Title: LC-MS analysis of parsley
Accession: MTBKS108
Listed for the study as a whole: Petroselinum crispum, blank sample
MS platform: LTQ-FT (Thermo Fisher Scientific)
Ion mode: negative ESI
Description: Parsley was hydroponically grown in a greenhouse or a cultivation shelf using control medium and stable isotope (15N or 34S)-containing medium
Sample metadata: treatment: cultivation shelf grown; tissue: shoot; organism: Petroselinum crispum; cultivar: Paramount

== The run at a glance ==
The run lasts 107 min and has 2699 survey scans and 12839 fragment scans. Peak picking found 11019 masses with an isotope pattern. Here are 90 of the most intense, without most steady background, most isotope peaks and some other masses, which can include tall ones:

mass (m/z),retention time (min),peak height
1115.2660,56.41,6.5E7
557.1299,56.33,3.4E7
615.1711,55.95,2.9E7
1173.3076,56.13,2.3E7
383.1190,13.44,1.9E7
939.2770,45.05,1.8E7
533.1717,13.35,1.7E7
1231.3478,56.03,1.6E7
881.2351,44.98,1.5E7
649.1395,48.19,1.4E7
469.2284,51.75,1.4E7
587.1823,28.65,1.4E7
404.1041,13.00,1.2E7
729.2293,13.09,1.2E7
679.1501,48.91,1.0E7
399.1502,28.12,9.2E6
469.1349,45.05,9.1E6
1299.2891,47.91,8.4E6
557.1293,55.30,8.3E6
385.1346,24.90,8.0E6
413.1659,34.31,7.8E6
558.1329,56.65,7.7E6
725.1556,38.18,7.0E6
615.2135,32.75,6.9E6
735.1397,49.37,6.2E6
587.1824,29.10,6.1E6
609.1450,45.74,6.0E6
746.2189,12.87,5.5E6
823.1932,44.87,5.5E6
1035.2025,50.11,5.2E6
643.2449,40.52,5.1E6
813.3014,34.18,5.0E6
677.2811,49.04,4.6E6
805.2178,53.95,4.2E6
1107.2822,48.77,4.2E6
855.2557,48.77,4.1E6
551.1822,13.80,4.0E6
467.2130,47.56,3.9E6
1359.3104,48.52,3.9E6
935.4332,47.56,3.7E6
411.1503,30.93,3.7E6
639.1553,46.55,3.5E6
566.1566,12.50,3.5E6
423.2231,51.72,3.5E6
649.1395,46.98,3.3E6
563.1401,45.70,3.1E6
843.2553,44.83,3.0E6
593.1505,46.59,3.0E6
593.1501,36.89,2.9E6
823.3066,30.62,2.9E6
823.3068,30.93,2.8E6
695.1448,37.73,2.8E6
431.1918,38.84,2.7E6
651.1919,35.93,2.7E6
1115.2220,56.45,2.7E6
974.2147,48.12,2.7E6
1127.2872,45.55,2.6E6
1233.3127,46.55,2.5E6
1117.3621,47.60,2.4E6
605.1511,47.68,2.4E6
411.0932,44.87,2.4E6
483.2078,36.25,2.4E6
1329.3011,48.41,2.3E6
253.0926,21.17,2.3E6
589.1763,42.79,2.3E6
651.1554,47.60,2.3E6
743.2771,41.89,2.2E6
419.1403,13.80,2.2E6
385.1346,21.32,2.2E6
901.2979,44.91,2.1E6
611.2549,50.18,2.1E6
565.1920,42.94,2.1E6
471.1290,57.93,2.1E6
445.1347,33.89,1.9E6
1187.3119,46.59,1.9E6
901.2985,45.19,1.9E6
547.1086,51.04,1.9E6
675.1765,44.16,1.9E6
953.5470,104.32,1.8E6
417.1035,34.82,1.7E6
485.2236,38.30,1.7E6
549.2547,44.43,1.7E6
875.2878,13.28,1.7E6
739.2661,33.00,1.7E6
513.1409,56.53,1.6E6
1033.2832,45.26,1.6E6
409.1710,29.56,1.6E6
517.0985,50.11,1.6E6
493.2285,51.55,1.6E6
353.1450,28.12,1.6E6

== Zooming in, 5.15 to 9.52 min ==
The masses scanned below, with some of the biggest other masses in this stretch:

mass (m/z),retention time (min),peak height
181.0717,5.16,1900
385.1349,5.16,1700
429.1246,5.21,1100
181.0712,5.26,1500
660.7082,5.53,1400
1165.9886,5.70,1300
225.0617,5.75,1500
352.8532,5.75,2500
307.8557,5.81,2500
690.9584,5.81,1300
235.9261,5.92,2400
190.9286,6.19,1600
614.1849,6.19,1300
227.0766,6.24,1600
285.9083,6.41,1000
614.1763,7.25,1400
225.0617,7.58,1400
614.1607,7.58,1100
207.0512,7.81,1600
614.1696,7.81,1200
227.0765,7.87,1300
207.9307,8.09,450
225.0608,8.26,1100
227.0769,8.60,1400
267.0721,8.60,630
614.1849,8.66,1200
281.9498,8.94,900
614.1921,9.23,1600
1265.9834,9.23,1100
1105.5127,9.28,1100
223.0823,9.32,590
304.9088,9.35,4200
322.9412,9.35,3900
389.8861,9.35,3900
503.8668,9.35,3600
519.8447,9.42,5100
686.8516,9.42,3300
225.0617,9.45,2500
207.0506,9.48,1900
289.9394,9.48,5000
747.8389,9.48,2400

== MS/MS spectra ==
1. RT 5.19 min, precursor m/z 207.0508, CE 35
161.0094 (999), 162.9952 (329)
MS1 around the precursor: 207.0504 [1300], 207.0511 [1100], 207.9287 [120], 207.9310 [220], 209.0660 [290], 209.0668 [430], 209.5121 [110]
Composition C7H11O7-; not identified further.
Peaks:
  161.0094 = C5H5O6-

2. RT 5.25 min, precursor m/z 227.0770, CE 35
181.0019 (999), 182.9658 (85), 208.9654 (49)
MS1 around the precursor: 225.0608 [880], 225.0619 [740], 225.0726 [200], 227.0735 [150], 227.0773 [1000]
Composition C7H15O8-; not identified further. A better scan would help confirm this. Some main peaks are unassigned, so the spectrum may be mixed.

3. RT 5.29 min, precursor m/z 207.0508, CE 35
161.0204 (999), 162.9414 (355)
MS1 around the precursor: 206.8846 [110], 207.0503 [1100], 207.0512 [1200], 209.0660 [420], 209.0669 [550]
Ion formula probably C7H11O7-. A better scan would help confirm this. Some main peaks are unassigned, so the spectrum may be mixed. The spectrum may be mixed.

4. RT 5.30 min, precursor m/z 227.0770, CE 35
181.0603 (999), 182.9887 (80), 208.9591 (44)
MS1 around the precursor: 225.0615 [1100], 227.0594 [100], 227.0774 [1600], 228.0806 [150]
Composition C7H15O8-; not identified further. A better scan would help confirm this. Some main peaks are unassigned, so the spectrum may be mixed.

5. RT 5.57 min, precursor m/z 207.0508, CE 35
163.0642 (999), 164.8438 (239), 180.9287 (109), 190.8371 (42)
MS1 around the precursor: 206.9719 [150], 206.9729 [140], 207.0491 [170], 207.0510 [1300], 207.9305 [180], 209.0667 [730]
Composition C7H11O7-; not identified further. A better scan would help confirm this.

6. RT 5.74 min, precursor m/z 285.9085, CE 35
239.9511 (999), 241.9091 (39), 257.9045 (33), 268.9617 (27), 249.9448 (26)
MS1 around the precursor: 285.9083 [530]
Reads as inorganic or metal-containing ion.

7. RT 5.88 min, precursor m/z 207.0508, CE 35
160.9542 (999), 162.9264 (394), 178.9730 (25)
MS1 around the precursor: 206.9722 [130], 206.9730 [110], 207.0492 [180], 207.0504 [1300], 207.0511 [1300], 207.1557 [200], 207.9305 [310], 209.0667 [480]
Ion formula probably C7H11O7-. Some main peaks are unassigned, so the spectrum may be mixed. The spectrum may be mixed.

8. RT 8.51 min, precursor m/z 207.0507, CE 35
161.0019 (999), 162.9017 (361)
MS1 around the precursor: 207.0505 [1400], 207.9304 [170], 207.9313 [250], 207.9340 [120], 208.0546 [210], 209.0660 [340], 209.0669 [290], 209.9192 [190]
Composition C7H11O7-; not identified further. A better scan would help confirm this. Some main peaks are unassigned, so the spectrum may be mixed.

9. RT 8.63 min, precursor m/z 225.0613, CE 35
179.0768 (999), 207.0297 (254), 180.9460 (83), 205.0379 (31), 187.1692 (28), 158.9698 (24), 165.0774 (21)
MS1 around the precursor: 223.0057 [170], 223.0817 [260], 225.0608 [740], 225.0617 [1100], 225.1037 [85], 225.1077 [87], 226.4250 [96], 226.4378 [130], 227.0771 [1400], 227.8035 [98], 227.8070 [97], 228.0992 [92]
Ion formula probably C7H13O8-. A better scan would help confirm this. Some main peaks are unassigned, so the spectrum may be mixed.

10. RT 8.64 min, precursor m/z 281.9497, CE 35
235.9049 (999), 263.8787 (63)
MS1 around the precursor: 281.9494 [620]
Ion formula probably C9H7Cl3NO3-. Some main peaks are unassigned, so the spectrum may be mixed.

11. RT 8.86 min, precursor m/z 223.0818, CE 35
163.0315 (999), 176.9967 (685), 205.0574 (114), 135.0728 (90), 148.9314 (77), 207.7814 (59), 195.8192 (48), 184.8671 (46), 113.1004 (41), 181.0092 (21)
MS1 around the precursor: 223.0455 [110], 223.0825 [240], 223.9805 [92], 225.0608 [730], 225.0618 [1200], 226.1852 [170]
Ion formula probably C8H15O7-. A better scan would help confirm this. Some main peaks are unassigned, so the spectrum may be mixed.

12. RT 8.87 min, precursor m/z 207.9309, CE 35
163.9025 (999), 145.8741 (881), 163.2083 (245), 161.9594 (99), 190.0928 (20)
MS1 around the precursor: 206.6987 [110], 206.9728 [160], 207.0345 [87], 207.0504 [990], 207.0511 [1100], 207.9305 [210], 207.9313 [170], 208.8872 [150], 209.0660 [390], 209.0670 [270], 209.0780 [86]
Reads as inorganic or metal-containing ion.

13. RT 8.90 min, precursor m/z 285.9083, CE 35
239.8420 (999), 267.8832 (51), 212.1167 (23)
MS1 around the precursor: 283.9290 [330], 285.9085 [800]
Reads as inorganic or metal-containing ion.

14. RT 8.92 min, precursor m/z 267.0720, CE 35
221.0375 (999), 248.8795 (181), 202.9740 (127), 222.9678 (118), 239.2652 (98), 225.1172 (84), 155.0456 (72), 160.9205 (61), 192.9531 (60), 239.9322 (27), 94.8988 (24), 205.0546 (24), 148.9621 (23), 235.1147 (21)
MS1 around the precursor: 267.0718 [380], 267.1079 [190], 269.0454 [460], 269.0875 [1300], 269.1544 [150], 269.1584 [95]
Ion formula probably C9H15O9-. Another ion of the same compound would help confirm this. Some main peaks are unassigned, so the spectrum may be mixed.

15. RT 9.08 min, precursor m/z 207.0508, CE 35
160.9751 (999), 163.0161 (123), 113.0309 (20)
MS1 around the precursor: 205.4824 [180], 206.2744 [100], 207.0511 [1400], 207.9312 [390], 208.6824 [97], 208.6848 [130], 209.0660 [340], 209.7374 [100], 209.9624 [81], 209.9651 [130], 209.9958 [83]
Composition C7H11O7-; not identified further. A better scan would help confirm this. Some main peaks are unassigned, so the spectrum may be mixed.

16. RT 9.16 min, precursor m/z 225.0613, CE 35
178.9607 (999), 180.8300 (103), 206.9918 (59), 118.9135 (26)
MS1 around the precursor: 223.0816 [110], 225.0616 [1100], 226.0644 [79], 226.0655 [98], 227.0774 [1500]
Ion formula probably C7H13O8-. Another ion of the same compound would help confirm this. Some main peaks are unassigned, so the spectrum may be mixed.

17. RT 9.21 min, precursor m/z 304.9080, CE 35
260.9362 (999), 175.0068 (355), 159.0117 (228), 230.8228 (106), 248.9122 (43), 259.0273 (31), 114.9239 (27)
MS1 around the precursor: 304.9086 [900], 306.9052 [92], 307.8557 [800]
Reads as inorganic or metal-containing ion. A better scan would help confirm this.

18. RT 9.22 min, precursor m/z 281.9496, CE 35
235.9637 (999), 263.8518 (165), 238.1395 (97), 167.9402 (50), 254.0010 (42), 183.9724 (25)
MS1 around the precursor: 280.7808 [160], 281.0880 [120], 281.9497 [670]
Reads as inorganic or metal-containing ion.

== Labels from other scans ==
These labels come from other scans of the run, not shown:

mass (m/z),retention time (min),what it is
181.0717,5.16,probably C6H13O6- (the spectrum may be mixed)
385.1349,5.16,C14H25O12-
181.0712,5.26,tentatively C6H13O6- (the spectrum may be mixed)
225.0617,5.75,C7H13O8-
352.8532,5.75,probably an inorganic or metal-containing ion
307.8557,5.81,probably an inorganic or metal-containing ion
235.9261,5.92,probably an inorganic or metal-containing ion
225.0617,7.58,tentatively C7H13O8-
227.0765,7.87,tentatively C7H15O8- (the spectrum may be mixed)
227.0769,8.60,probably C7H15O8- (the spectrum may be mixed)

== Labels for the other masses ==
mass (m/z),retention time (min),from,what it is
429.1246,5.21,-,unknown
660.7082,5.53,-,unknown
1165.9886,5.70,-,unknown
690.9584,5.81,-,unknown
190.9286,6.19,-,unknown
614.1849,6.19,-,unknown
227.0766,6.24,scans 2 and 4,probably C7H15O8- (the spectrum may be mixed)
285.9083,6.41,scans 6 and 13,probably an inorganic or metal-containing ion
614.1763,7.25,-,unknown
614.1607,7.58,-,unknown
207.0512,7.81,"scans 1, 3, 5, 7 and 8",C7H11O7-
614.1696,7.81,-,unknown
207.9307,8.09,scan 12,probably an inorganic or metal-containing ion
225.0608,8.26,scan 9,tentatively C7H13O8- (the spectrum may be mixed)
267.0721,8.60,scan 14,tentatively C9H15O9- (the spectrum may be mixed)
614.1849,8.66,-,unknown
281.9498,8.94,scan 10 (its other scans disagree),tentatively C9H7Cl3NO3- (the spectrum may be mixed)
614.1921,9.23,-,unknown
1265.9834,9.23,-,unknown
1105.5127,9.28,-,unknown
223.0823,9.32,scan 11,tentatively C8H15O7- (the spectrum may be mixed)
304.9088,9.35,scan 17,probably an inorganic or metal-containing ion
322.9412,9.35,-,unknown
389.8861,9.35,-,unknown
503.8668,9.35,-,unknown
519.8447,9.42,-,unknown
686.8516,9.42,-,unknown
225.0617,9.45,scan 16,tentatively C7H13O8- (the spectrum may be mixed)
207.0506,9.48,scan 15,probably C7H11O7- (the spectrum may be mixed)
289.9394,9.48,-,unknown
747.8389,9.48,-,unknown